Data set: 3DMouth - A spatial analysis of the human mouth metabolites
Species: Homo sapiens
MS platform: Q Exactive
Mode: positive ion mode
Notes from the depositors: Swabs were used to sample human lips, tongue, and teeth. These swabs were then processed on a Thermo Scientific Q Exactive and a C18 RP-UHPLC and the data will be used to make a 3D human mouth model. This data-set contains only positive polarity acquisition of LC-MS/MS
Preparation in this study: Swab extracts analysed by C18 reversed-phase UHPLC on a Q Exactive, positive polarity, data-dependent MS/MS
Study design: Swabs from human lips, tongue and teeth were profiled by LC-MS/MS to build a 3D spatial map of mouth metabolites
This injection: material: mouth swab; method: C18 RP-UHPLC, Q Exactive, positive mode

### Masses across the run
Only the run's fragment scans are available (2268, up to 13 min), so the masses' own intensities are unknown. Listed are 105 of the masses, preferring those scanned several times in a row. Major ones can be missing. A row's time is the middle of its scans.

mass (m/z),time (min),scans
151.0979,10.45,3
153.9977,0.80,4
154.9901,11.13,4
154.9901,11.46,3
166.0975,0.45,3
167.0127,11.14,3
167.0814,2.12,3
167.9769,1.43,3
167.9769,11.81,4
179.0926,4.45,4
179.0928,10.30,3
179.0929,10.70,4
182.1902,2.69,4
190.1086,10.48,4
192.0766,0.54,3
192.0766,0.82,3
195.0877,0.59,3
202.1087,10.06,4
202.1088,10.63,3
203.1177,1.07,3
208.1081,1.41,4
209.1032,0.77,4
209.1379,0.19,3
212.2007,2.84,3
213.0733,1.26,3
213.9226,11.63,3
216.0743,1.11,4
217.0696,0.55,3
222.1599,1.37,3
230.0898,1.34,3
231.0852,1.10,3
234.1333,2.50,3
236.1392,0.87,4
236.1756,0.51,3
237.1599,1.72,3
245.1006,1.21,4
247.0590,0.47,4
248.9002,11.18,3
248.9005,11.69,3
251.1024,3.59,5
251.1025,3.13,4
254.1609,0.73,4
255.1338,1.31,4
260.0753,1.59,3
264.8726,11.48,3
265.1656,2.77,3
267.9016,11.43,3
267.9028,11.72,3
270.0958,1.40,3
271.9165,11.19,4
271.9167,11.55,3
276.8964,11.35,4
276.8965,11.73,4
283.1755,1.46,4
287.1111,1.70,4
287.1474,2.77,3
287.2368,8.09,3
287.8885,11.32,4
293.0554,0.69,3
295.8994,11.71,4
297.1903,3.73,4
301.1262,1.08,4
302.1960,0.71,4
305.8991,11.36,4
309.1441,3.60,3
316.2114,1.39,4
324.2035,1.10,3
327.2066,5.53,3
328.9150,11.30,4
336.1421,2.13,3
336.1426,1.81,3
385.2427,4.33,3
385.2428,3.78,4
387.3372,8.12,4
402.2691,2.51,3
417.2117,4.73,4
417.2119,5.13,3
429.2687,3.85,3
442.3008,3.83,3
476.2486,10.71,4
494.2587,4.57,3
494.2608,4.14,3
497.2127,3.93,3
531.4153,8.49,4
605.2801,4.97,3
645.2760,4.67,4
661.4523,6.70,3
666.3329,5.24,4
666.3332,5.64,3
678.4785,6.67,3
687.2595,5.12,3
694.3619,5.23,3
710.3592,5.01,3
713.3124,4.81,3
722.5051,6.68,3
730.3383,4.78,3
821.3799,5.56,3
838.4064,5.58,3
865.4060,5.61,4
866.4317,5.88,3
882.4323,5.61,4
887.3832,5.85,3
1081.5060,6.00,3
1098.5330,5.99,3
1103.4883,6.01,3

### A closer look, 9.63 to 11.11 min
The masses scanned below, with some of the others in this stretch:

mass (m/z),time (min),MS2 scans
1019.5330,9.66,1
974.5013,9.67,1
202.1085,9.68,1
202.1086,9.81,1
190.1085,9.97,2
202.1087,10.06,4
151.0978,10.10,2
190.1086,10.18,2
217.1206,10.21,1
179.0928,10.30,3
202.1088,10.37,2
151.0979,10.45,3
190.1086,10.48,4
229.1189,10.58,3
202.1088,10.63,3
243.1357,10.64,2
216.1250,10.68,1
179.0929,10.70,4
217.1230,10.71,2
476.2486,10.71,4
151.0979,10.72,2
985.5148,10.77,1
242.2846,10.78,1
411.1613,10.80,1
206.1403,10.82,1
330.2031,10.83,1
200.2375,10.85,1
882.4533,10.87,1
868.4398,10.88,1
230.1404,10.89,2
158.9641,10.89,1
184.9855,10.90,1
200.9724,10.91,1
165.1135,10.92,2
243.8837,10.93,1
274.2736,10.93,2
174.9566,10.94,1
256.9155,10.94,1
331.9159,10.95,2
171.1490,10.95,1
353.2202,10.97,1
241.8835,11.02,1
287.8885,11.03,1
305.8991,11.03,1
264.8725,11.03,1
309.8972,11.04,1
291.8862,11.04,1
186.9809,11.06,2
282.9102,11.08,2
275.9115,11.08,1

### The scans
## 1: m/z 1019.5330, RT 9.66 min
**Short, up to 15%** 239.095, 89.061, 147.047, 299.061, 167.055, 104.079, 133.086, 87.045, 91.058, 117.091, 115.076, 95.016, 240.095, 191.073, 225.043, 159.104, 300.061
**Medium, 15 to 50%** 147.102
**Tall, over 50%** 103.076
Low-mass fragments fit 89.061 C4H9O2+, 87.045 C4H7O2+.

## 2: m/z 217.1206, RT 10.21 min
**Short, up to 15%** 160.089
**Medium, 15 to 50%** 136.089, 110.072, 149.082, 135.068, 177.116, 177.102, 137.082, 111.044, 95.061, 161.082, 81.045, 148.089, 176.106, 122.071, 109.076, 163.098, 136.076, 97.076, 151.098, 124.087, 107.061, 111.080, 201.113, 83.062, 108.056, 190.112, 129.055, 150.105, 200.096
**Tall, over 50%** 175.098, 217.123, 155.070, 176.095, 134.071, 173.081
Losses from the precursor: HCN to 190.112. Low-mass fragments fit 109.076 C6H9N2+, 97.076 C5H9N2+, 95.061 C5H7N2+, 83.062 C4H7N2+, 81.045 C4H5N2+.

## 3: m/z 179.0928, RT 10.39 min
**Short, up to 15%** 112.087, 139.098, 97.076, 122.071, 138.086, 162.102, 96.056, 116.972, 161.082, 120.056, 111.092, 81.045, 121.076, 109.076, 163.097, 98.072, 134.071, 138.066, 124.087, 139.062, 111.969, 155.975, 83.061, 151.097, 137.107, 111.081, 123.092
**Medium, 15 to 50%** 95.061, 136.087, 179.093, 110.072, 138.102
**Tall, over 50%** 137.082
C8H11N4O+; most likely C8H10N4O as [M+H]+. No structure assigned. (p = 0.83).
Peaks: 179.093 C8H11N4O+ precursor; 161.082 C8H9N4+ (H2O lost); 138.066 C6H8N3O+ (C2H3N lost); 137.082 C6H9N4+ (C2H2O lost); 136.087 C7H10N3+ (HNCO lost); 134.071 C7H8N3+ (CH3NO lost); 124.087 C6H10N3+ (C2HNO lost); 122.071 C6H8N3+ (C2H3NO lost); 121.076 C7H9N2+ (CH2N2O lost); 120.056 C6H6N3+ (C2H5NO lost); 112.087 C5H10N3+ (C3HNO lost); 111.092 C6H11N2+ (C2N2O lost); 110.072 C5H8N3+ (C3H3NO lost); 109.076 C6H9N2+ (C2H2N2O lost); 98.072 C4H8N3+ (C4H3NO lost); 97.076 C5H9N2+ (C3H2N2O lost); 96.056 C4H6N3+ (C4H5NO lost); 95.061 C5H7N2+ (C3H4N2O lost); 81.045 C4H5N2+ (C4H6N2O lost)

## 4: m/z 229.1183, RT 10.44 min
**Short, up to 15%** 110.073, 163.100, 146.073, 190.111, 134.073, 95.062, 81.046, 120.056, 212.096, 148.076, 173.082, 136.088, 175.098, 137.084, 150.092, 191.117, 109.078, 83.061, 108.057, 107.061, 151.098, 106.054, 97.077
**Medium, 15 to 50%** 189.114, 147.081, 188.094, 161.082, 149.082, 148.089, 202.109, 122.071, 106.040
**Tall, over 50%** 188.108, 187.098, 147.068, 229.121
Best ion formula, uncertain: C11H13N6+. This spectrum alone may not be enough to confirm it. (p = 0.60).
Peaks: 229.121 C11H13N6+ precursor; 202.109 C10H12N5+ (HCN lost); 189.114 C10H13N4+ (CN2 lost); 188.094 C9H10N5+ (C2H3N lost); 187.098 C10H11N4+ (CH2N2 lost); 175.098 C9H11N4+ (C2H2N2 lost); 173.082 C9H9N4+ (C2H4N2 lost); 161.082 C8H9N4+ (C3H4N2 lost); 151.098 C7H11N4+ (C4H2N2 lost); 149.082 C7H9N4+ (C4H4N2 lost); 148.089 C8H10N3+ (C3H3N3 lost); 147.068 C7H7N4+ (C4H6N2 lost); 146.073 C8H8N3+ (C3H5N3 lost); 137.084 C6H9N4+ (C5H4N2 lost); 136.088 C7H10N3+ (C4H3N3 lost); 134.073 C7H8N3+ (C4H5N3 lost); 122.071 C6H8N3+; 120.056 C6H6N3+; 110.073 C5H8N3+; 109.078 C6H9N2+; 108.057 C5H6N3+; 107.061 C6H7N2+; 106.040 C5H4N3+; 97.077 C5H9N2+; 95.062 C5H7N2+; 83.061 C4H7N2+; 81.046 C4H5N2+

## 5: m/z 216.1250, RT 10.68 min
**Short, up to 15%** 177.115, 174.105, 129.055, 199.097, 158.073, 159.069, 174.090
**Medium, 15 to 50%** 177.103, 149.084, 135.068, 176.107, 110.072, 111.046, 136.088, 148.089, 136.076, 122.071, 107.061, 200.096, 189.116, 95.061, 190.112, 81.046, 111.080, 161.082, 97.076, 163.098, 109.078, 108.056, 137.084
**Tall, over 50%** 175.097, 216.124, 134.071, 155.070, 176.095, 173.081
Best ion formula, uncertain: C11H14N5+. This ion alone may not settle the call. (p = 0.78).
Peaks: 216.124 C11H14N5+ precursor; 199.097 C11H11N4+ (NH3 lost); 176.095 C8H10N5+ (C3H4 lost); 175.097 C9H11N4+ (C2H3N lost); 173.081 C9H9N4+ (C2H5N lost); 163.098 C8H11N4+ (C3H3N lost); 161.082 C8H9N4+ (C3H5N lost); 149.084 C7H9N4+ (C4H5N lost); 148.089 C8H10N3+ (C3H4N2 lost); 137.084 C6H9N4+ (C5H5N lost); 136.088 C7H10N3+ (C4H4N2 lost); 135.068 C6H7N4+ (C5H7N lost); 134.071 C7H8N3+ (C4H6N2 lost); 122.071 C6H8N3+ (C5H6N2 lost); 110.072 C5H8N3+; 109.078 C6H9N2+; 108.056 C5H6N3+; 107.061 C6H7N2+; 97.076 C5H9N2+; 95.061 C5H7N2+; 81.046 C4H5N2+

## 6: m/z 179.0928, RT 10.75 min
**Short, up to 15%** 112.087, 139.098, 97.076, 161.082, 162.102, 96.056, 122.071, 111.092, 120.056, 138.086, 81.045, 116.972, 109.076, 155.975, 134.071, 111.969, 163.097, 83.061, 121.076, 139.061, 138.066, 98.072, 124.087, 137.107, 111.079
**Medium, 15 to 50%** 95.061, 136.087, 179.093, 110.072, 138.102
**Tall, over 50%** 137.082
C8H11N4O+; most likely C8H10N4O as [M+H]+. No structure assigned. (p = 0.83).
Peaks: 179.093 C8H11N4O+ precursor; 161.082 C8H9N4+ (H2O lost); 137.082 C6H9N4+ (C2H2O lost); 136.087 C7H10N3+ (HNCO lost); 134.071 C7H8N3+ (CH3NO lost); 122.071 C6H8N3+ (C2H3NO lost); 121.076 C7H9N2+ (CH2N2O lost); 120.056 C6H6N3+ (C2H5NO lost); 112.087 C5H10N3+ (C3HNO lost); 111.092 C6H11N2+ (C2N2O lost); 110.072 C5H8N3+ (C3H3NO lost); 109.076 C6H9N2+ (C2H2N2O lost); 97.076 C5H9N2+ (C3H2N2O lost); 96.056 C4H6N3+ (C4H5NO lost); 95.061 C5H7N2+ (C3H4N2O lost); 83.061 C4H7N2+ (C4H4N2O lost); 81.045 C4H5N2+ (C4H6N2O lost)

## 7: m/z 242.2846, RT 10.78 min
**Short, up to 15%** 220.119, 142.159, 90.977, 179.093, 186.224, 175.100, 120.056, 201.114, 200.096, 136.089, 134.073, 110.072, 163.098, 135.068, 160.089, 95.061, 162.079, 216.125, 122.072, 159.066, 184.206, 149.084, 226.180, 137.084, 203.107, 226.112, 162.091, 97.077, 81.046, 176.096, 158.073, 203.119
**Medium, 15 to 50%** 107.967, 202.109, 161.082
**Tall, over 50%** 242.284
Best ion formula, uncertain: C16H36N+.

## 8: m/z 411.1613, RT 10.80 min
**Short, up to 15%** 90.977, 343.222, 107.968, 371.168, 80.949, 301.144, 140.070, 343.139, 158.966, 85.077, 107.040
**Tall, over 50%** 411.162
Best ion formula, uncertain: C18H28NaO9+. This ion alone may not settle the call.

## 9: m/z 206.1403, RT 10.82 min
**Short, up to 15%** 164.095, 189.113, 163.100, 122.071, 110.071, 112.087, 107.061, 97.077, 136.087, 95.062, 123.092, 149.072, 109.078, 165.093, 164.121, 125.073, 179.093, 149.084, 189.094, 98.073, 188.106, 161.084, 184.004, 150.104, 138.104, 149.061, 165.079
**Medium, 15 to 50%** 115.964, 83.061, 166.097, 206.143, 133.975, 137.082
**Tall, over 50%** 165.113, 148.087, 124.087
Composition C10H16N5+; not identified further. A better scan would help confirm this. (p = 0.95).
Peaks: 206.143 C10H16N5+ precursor; 189.113 C10H13N4+ (NH3 lost); 165.113 C8H13N4+ (C2H3N lost); 150.104 C8H12N3+ (C2H4N2 lost); 149.084 C7H9N4+ (C3H7N lost); 148.087 C8H10N3+ (C2H6N2 lost); 138.104 C7H12N3+ (C3H4N2 lost); 137.082 C6H9N4+ (C4H7N lost); 136.087 C7H10N3+ (C3H6N2 lost); 124.087 C6H10N3+ (C4H6N2 lost); 123.092 C7H11N2+ (C3H5N3 lost); 122.071 C6H8N3+ (C4H8N2 lost); 112.087 C5H10N3+ (C5H6N2 lost); 110.071 C5H8N3+ (C5H8N2 lost); 109.078 C6H9N2+ (C4H7N3 lost); 107.061 C6H7N2+ (C4H9N3 lost); 98.073 C4H8N3+; 97.077 C5H9N2+; 95.062 C5H7N2+; 83.061 C4H7N2+

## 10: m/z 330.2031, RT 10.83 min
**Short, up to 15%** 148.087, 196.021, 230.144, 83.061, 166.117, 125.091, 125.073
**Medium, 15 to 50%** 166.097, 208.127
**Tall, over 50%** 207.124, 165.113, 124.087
Formula candidates: C15H28N3O5+, score 0.36. Low-mass fragments fit 83.061 C4H7N2+.

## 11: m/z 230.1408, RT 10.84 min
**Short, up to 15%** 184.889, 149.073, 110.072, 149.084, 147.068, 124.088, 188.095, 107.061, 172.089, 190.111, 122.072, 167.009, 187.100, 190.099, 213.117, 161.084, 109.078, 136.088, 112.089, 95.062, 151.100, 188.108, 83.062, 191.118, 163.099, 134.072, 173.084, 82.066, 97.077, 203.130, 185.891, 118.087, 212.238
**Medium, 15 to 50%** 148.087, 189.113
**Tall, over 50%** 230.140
Composition C12H16N5+; not identified further. A better scan would help confirm this. (p = 0.92).
Peaks: 230.140 C12H16N5+ precursor; 203.130 C11H15N4+ (HCN lost); 190.111 C9H12N5+ (C3H4 lost); 189.113 C10H13N4+ (C2H3N lost); 188.095 C9H10N5+ (C3H6 lost); 187.100 C10H11N4+ (C2H5N lost); 173.084 C9H9N4+ (C3H7N lost); 163.099 C8H11N4+ (C4H5N lost); 151.100 C7H11N4+ (C5H5N lost); 149.084 C7H9N4+ (C5H7N lost); 148.087 C8H10N3+ (C4H6N2 lost); 147.068 C7H7N4+ (C5H9N lost); 136.088 C7H10N3+ (C5H6N2 lost); 134.072 C7H8N3+ (C5H8N2 lost); 124.088 C6H10N3+; 122.072 C6H8N3+; 112.089 C5H10N3+; 110.072 C5H8N3+; 109.078 C6H9N2+; 107.061 C6H7N2+; 97.077 C5H9N2+; 95.062 C5H7N2+; 83.062 C4H7N2+; 82.066 C5H8N+

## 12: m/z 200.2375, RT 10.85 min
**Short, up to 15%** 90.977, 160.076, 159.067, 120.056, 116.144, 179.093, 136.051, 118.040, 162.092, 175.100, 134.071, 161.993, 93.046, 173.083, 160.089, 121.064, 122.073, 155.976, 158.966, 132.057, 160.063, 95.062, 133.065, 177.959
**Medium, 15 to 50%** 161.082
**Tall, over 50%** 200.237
Best ion formula, uncertain: C13H30N+. A better scan would help confirm this.

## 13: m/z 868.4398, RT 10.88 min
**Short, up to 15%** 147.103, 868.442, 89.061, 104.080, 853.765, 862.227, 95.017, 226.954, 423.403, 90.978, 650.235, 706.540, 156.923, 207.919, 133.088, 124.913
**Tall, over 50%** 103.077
Low-mass fragments fit 103.077 C5H11O2+, 89.061 C4H9O2+.

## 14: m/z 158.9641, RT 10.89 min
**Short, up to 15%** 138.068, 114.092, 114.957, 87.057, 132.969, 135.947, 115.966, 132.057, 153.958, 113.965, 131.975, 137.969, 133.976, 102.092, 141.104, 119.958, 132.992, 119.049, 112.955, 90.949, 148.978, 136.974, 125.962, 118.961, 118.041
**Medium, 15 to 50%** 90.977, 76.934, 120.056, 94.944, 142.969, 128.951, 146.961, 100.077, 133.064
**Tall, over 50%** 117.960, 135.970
Likely salt cluster ion. (p = 0.80)

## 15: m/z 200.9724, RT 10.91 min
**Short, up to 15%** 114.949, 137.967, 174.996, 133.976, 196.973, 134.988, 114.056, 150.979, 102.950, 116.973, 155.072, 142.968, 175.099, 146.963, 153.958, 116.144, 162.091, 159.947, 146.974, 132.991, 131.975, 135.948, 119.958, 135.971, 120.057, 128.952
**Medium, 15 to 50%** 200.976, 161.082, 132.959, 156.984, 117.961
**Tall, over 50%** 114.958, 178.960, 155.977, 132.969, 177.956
Likely inorganic or metal-containing ion. (p = 0.80)

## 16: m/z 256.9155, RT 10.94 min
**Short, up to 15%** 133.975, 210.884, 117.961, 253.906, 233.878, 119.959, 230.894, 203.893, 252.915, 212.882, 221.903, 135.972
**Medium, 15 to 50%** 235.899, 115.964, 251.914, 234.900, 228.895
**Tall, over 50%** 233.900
Likely inorganic or metal-containing ion. (p = 0.80)

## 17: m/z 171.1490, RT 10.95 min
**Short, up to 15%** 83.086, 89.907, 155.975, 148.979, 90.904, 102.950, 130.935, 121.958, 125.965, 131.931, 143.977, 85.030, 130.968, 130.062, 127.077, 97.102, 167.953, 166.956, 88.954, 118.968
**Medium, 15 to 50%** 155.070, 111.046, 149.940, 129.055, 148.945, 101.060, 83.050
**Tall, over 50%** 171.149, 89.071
C9H19N2O+; most likely C9H18N2O as [M+H]+. No structure assigned.

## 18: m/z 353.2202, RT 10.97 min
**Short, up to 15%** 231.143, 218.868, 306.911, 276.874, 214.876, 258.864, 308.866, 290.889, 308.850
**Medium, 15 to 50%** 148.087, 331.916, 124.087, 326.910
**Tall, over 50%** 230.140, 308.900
Likely magnesium adduct ion: MgC13H35N3O4S+. (p = 0.71)

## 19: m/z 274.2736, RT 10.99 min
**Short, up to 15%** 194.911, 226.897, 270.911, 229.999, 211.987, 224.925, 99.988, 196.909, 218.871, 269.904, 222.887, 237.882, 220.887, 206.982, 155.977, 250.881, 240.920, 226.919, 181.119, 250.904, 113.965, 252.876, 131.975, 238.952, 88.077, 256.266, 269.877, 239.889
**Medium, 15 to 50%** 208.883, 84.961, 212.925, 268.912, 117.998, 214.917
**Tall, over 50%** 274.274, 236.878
C16H36NO2+; most likely C16H32O2 as [M+NH4]+. No structure assigned. Some main peaks are unassigned, so the spectrum may be mixed.

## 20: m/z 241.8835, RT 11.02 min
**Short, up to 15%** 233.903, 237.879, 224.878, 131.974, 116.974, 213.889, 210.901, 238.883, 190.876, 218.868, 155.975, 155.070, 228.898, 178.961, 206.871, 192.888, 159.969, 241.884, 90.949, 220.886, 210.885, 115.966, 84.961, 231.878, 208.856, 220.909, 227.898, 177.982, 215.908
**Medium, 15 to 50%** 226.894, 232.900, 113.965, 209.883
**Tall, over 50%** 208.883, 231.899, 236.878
Likely inorganic or metal-containing ion. (p = 0.80)

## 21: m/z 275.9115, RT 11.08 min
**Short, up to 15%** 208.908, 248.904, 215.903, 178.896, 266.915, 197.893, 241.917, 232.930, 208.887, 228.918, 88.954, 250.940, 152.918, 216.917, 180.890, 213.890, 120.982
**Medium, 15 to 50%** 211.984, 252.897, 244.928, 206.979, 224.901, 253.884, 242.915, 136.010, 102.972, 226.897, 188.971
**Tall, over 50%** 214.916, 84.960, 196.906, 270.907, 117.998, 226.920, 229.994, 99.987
Likely inorganic or metal-containing ion. (p = 0.80)

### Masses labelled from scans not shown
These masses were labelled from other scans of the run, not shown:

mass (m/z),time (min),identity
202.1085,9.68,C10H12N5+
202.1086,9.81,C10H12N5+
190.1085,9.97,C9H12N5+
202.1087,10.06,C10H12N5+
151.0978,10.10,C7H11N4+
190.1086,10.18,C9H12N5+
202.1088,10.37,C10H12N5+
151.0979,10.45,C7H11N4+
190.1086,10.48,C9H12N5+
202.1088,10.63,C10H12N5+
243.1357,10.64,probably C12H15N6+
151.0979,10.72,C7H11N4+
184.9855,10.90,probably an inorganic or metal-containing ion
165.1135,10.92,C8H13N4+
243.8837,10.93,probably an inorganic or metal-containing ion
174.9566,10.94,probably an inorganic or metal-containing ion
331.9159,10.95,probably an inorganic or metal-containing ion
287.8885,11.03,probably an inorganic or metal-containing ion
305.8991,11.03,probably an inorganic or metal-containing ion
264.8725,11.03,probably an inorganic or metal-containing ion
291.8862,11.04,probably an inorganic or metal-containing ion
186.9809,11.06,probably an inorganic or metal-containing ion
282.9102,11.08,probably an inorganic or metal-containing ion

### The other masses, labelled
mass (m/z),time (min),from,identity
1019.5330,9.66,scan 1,no label
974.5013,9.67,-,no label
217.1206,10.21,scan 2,no label
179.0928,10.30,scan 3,probably C8H10N4O [M+H]+
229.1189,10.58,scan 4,tentatively C11H13N6+
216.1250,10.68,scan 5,tentatively C11H14N5+
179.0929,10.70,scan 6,probably C8H10N4O [M+H]+
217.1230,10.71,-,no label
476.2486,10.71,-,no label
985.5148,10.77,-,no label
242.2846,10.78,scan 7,tentatively C16H36N+
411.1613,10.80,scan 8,tentatively C18H28NaO9+
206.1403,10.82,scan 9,probably C10H16N5+
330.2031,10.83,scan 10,no label
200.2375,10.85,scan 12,tentatively C13H30N+
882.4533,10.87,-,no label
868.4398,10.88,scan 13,no label
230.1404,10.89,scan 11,probably C12H16N5+
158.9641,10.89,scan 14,probably a salt cluster ion
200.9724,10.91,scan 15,probably an inorganic or metal-containing ion
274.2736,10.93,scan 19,probably C16H32O2 [M+NH4]+ (the spectrum may be mixed)
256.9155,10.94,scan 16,probably an inorganic or metal-containing ion
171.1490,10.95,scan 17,probably C9H18N2O [M+H]+
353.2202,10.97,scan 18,probably a magnesium adduct ion
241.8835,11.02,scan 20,probably an inorganic or metal-containing ion
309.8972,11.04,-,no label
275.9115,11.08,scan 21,probably an inorganic or metal-containing ion